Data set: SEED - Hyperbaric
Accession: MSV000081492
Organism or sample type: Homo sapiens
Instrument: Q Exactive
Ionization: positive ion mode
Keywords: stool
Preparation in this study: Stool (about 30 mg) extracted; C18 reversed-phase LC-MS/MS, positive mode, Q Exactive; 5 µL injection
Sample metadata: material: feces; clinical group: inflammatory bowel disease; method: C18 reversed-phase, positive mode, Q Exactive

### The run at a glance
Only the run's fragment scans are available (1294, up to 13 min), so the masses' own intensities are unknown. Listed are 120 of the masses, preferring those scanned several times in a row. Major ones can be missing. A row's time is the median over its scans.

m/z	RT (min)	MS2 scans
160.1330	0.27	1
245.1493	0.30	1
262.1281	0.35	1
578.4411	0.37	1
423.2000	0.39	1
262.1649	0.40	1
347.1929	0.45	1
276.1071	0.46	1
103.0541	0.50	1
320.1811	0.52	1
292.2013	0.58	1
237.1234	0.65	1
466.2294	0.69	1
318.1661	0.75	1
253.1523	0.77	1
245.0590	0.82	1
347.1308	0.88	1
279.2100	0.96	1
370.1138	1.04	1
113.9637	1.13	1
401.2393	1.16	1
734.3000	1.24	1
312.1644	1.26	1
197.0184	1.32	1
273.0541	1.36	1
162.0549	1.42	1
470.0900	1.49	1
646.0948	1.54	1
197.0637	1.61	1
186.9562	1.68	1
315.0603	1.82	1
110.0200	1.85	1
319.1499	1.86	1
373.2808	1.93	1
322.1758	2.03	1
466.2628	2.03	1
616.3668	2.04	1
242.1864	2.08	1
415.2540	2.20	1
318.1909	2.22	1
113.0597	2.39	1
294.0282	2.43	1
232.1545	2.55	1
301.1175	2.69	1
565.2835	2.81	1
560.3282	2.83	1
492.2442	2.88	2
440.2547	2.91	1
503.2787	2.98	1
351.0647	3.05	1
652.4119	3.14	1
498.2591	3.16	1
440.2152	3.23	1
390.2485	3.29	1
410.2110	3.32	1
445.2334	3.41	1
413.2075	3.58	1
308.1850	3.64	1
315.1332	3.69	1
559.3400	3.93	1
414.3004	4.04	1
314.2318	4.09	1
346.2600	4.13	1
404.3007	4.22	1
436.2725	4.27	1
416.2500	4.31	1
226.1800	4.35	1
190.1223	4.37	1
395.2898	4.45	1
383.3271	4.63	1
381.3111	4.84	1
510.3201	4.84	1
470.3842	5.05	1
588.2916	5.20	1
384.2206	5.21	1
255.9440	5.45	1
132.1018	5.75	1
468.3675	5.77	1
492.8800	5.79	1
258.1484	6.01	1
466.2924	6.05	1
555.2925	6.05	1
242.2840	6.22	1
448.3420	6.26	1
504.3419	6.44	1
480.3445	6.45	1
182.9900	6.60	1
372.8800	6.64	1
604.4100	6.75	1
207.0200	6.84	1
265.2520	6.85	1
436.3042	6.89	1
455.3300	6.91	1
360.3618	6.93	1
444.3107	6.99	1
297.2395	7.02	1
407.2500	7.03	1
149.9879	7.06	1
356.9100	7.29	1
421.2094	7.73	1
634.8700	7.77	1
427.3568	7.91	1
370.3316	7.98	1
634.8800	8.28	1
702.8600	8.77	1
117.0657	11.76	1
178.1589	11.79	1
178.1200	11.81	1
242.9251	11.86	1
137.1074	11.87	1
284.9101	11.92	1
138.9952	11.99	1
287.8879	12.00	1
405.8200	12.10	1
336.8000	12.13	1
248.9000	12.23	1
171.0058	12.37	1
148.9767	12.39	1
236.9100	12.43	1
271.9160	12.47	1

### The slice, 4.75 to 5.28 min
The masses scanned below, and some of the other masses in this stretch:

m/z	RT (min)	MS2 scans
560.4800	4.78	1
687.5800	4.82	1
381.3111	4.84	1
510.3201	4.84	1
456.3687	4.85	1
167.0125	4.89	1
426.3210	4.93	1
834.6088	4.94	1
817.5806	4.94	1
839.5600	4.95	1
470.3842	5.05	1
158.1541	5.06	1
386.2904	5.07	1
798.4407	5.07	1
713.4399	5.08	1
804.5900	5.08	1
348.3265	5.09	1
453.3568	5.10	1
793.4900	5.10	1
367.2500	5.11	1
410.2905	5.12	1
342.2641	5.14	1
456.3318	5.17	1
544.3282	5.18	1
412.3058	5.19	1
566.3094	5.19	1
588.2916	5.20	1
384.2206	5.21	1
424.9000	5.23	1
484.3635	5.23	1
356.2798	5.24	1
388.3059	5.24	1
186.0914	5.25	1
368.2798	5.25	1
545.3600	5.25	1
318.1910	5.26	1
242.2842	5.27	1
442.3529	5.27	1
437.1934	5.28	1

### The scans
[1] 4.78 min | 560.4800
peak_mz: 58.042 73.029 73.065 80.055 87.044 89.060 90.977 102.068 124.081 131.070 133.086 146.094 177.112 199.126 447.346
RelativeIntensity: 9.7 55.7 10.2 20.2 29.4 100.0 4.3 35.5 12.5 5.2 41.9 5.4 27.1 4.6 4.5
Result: Low-mass fragments fit 133.086 C6H13O3+, 131.070 C6H11O3+, 89.060 C4H9O2+, 87.044 C4H7O2+, 73.065 C4H9O+, 73.029 C3H5O2+. Possible markers: 133.086 (polyethylene glycol unit), 89.060 (polyethylene glycol unit). Formula: undetermined. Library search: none.

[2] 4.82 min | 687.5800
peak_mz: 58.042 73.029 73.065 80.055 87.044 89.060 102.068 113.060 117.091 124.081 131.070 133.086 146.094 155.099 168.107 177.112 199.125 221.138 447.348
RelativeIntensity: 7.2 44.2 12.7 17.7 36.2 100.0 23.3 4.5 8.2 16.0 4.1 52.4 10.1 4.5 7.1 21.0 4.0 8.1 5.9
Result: Low-mass fragments fit 133.086 C6H13O3+, 117.091 C6H13O2+, 89.060 C4H9O2+, 87.044 C4H7O2+, 73.065 C4H9O+, 73.029 C3H5O2+. Possible markers: 133.086 (polyethylene glycol unit), 89.060 (polyethylene glycol unit). Formula: undetermined. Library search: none.

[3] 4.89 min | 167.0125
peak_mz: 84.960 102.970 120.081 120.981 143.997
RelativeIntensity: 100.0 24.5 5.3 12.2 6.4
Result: Likely inorganic or metal-containing ion. Confidence 0.80.

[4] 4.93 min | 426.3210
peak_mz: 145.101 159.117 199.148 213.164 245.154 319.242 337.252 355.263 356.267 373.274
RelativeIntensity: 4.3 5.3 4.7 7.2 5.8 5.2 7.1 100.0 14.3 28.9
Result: [M+NH4]+ of cholic acid (C24H40O5); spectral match. C12(C)CCC(O)CC1CC(O)C1C2CC(O)C2(C)C(C(C)CCC(=O)O)CCC12.
Fragment ions: 373.274: C24H37O3+ (2 H2O + NH3 lost) | 355.263: C24H35O2+ | 337.252: C24H33O+ | 213.164: C16H21+ | 199.148: C15H19+ | 159.117: C12H15+ | 145.101: C11H13+

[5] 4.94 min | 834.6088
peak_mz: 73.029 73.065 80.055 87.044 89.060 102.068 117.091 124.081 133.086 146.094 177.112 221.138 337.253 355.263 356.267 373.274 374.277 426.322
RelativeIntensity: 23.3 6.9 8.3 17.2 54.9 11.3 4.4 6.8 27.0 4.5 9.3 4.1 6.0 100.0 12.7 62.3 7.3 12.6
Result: Comes out with scan 4, and the two masses fit one molecule, C24H40O5, as [M+NH4]+ there and [2M+NH4]+ here. So this ion is probably C48H84NO10+.
Fragment ions: 426.322: C24H44NO5+ | 373.274: C24H37O3+ | 355.263: C24H35O2+ | 337.253: C24H33O+ | 117.091: C6H13O2+ | 87.044: C4H7O2+ | 73.065: C4H9O+ | 73.029: C3H5O2+

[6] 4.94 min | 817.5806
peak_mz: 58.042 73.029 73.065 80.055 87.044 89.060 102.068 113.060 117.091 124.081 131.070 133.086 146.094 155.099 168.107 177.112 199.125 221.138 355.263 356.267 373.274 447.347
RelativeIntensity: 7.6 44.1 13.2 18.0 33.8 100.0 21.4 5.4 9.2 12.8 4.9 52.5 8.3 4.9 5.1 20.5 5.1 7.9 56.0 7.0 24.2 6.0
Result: Elutes with scan 4, and the two masses fit one molecule, C24H40O5, as [M+NH4]+ there and [2M+H]+ here. That would make the ion C48H81O10+.
Fragment ions: 447.347: C28H47O4+ | 373.274: C24H37O3+ | 355.263: C24H35O2+ | 131.070: C6H11O3+ | 117.091: C6H13O2+ | 113.060: C6H9O2+ | 87.044: C4H7O2+ | 73.065: C4H9O+ | 73.029: C3H5O2+

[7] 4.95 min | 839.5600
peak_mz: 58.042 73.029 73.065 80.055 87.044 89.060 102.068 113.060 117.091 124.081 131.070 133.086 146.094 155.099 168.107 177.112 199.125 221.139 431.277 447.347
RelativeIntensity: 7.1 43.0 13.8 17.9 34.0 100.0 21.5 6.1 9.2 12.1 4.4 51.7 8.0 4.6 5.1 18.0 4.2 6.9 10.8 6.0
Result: Low-mass fragments fit 133.086 C6H13O3+, 117.091 C6H13O2+, 113.060 C6H9O2+, 89.060 C4H9O2+, 87.044 C4H7O2+, 73.065 C4H9O+, 73.029 C3H5O2+. Possible markers: 133.086 (polyethylene glycol unit), 89.060 (polyethylene glycol unit). Formula: undetermined. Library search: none.

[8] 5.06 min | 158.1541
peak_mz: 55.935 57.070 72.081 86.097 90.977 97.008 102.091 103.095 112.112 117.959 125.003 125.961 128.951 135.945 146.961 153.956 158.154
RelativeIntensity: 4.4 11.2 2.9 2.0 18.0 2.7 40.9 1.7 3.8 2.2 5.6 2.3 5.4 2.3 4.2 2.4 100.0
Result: C9H20NO+; most likely C9H19NO as [M+H]+. No structure assigned. Confidence 0.88.
Ranked candidates for C9H19NO [M+H]+: 3-methyl-N-(2-methylpropyl)butanamide, CC(C)CNC(=O)CC(C)C 0.06 | N-(2-methylpropyl)pentanamide, CCCCC(=O)NCC(C)C 0.06 | N,N-dibutylformamide, CCCCN(C=O)CCCC 0.05 | other 0.83
Fragment ions: 158.154: C9H20NO+ precursor | 112.112: C7H14N+ (C2H6O lost) | 102.091: C5H12NO+ (C4H8 lost) | 86.097: C5H12N+ (C4H8O lost) | 72.081: C4H10N+ (C5H10O lost) | 57.070: C4H9+

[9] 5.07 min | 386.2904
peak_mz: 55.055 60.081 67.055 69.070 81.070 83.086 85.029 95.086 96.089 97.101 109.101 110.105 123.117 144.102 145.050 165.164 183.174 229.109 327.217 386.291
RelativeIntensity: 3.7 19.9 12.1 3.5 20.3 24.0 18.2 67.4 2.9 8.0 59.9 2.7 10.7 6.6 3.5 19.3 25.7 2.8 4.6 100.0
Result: C21H40NO5+; most likely C21H39NO5 as [M+H]+. No structure assigned. Confidence 0.84.
Fragment ions: 386.291: C21H40NO5+ precursor | 327.217: C18H31O5+ (C3H9N lost) | 183.174: C12H23O+ | 165.164: C12H21+ | 145.050: C6H9O4+ | 144.102: C7H14NO2+ | 123.117: C9H15+ | 109.101: C8H13+ | 97.101: C7H13+ | 95.086: C7H11+ | 85.029: C4H5O2+ | 83.086: C6H11+ | 81.070: C6H9+ | 69.070: C5H9+ | 67.055: C5H7+ | 60.081: C3H10N+ | 55.055: C4H7+

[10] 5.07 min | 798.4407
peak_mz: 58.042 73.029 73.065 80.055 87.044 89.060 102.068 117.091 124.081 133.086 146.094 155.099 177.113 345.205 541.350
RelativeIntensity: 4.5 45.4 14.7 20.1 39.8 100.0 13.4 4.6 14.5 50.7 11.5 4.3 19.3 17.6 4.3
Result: Low-mass fragments fit 133.086 C6H13O3+, 89.060 C4H9O2+, 87.044 C4H7O2+, 73.065 C4H9O+, 73.029 C3H5O2+. Possible markers: 133.086 (polyethylene glycol unit), 89.060 (polyethylene glycol unit). Formula: undetermined. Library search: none.

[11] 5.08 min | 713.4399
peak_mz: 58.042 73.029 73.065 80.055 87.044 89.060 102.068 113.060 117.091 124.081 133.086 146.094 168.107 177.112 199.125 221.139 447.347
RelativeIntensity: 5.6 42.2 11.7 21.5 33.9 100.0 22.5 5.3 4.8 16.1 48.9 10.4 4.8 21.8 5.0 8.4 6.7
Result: Low-mass fragments fit 133.086 C6H13O3+, 113.060 C6H9O2+, 89.060 C4H9O2+, 87.044 C4H7O2+, 73.065 C4H9O+, 73.029 C3H5O2+. Possible markers: 133.086 (polyethylene glycol unit), 89.060 (polyethylene glycol unit). Formula: undetermined. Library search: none.

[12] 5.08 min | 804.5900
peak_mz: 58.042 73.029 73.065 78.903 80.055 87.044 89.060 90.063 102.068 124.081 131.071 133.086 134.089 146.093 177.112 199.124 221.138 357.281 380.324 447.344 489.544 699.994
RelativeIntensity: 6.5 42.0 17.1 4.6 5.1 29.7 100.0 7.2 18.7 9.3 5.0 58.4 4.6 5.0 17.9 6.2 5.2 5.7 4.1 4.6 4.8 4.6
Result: Low-mass fragments fit 133.086 C6H13O3+, 131.071 C6H11O3+, 89.060 C4H9O2+, 87.044 C4H7O2+, 73.065 C4H9O+, 73.029 C3H5O2+. Possible markers: 133.086 (polyethylene glycol unit), 89.060 (polyethylene glycol unit). Formula: undetermined. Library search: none.

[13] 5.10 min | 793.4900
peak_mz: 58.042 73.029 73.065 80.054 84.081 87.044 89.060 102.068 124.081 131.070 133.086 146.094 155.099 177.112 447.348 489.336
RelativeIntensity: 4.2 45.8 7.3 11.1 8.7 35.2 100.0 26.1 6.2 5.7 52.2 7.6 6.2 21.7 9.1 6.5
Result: Low-mass fragments fit 133.086 C6H13O3+, 131.070 C6H11O3+, 89.060 C4H9O2+, 87.044 C4H7O2+, 84.081 C5H10N+, 73.065 C4H9O+, 73.029 C3H5O2+. Possible markers: 133.086 (polyethylene glycol unit), 89.060 (polyethylene glycol unit). Formula: undetermined. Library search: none.

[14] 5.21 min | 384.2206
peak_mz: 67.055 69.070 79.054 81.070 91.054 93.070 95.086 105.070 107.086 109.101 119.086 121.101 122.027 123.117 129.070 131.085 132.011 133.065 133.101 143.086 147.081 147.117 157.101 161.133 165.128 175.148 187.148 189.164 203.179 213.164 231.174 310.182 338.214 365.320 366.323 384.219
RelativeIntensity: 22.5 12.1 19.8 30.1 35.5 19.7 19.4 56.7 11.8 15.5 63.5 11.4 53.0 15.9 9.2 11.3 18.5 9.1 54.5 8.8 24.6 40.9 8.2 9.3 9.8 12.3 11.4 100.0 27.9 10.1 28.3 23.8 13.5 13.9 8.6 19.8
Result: C20H34NO4S+; most likely C20H33NO4S as [M+H]+. No structure assigned. Confidence 0.72.
Fragment ions: 384.219: C20H34NO4S+ precursor | 338.214: C19H32NO2S+ (CH2O2 lost) | 231.174: C16H23O+ | 213.164: C16H21+ | 203.179: C15H23+ | 189.164: C14H21+ | 187.148: C14H19+ | 175.148: C13H19+ | 165.128: C11H17O+ | 161.133: C12H17+ | 157.101: C12H13+ | 147.117: C11H15+ | 147.081: C10H11O+ | 143.086: C11H11+ | 133.101: C10H13+ | 133.065: C9H9O+ | 132.011: C4H6NO2S+ | 131.085: C10H11+ | 129.070: C10H9+ | 123.117: C9H15+ | 122.027: C3H8NO2S+ | 121.101: C9H13+ | 119.086: C9H11+ | 109.101: C8H13+ | 107.086: C8H11+ | 105.070: C8H9+ | 95.086: C7H11+ | 93.070: C7H9+ | 91.054: C7H7+ | 81.070: C6H9+ | 79.054: C6H7+ | 69.070: C5H9+ | 67.055: C5H7+

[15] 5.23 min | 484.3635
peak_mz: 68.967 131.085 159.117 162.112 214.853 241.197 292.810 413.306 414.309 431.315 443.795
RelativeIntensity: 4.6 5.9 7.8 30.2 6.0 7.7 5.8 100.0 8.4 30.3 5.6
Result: Composition C27H50NO6+; not identified further. Confidence 0.98.
Fragment ions: 431.315: C27H43O4+ (2 H2O + NH3 lost) | 413.306: C27H41O3+ | 162.112: C7H16NO3+ | 159.117: C12H15+ | 131.085: C10H11+

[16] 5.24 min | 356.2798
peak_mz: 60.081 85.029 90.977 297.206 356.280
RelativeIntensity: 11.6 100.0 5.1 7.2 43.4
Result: CAR 13:1, C20H37NO4, [M+H]+; acylcarnitine by its class-specific fragments. The chain is known only by its carbons and double bonds.
Fragment ions: 356.280: C20H38NO4+ precursor | 297.206: C17H29O4+ (C3H9N lost) | 85.029: C4H5O2+ | 60.081: C3H10N+

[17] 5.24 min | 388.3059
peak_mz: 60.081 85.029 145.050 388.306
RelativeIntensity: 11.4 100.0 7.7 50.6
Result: Fragments are those of a acylcarnitine. Mass fits CAR 14:0;O, C21H41NO5, as [M+H]+. The places of the oxygens and of any double bond are not determined.
Fragment ions: 388.306: C21H42NO5+ precursor | 145.050: C6H9O4+ | 85.029: C4H5O2+ | 60.081: C3H10N+

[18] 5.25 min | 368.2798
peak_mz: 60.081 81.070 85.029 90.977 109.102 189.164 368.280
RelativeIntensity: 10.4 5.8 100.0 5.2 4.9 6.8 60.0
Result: Level 3: CAR 14:2 | C21H37NO4 | [M+H]+. Double-bond position and branching are not determined.
Fragment ions: 368.280: C21H38NO4+ precursor | 189.164: C14H21+ | 109.102: C8H13+ | 85.029: C4H5O2+ | 81.070: C6H9+ | 60.081: C3H10N+

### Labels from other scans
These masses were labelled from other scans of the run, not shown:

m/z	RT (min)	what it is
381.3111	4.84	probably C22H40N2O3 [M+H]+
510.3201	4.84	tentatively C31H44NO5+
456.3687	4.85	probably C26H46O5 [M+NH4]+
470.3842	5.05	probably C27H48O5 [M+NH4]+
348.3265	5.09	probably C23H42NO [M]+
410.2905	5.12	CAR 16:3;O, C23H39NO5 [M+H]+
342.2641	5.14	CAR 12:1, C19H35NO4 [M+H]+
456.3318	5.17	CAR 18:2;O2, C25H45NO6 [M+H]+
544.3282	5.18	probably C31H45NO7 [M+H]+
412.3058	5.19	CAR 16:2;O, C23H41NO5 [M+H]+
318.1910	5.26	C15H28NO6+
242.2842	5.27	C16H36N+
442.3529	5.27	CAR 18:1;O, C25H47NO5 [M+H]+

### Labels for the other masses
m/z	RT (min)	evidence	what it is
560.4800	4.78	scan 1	not assigned
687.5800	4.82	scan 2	not assigned
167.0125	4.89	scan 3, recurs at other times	probably an inorganic or metal-containing ion (perhaps background, or a peak's tail)
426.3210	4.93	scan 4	putatively cholic acid, C24H40O5 [M+NH4]+
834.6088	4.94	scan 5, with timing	probably [2M+NH4]+ of the molecule that gives 426.3210 (putatively cholic acid)
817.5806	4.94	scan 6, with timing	probably [2M+H]+ of the molecule that gives 426.3210 (putatively cholic acid)
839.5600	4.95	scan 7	not assigned
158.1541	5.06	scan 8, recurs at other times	probably C9H19NO [M+H]+ (perhaps background, or a peak's tail)
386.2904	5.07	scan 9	probably C21H39NO5 [M+H]+
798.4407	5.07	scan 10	not assigned
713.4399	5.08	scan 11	not assigned
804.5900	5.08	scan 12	not assigned
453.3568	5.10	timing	probably [M+H]+ of the molecule that gives 470.3842 (C27H48O5)
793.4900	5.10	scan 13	not assigned
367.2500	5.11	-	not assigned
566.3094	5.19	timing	probably [M+Na]+ of the molecule that gives 544.3282 (C31H45NO7)
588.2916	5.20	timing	probably [M+2Na-H]+ of the molecule that gives 544.3282 (C31H45NO7)
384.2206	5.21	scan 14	probably C20H33NO4S [M+H]+
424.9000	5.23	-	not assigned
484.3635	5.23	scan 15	C27H50NO6+
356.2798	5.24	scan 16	CAR 13:1, C20H37NO4 [M+H]+
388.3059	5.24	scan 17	CAR 14:0;O, C21H41NO5 [M+H]+
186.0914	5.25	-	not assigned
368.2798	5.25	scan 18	CAR 14:2, C21H37NO4 [M+H]+
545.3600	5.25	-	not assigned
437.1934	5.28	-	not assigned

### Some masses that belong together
- At 4.93 min, 3 masses probably come from one molecule, putatively cholic acid (C24H40O5): 426.3210 [M+NH4]+, 817.5806 [2M+H]+ and 834.6088 [2M+NH4]+.
- At 5.05 min, 2 masses probably come from one molecule, C27H48O5: 470.3842 [M+NH4]+ and 453.3568 [M+H]+.
- At 5.18 min, 3 masses probably come from one molecule, C31H45NO7: 544.3282 [M+H]+, 566.3094 [M+Na]+ and 588.2916 [M+2Na-H]+.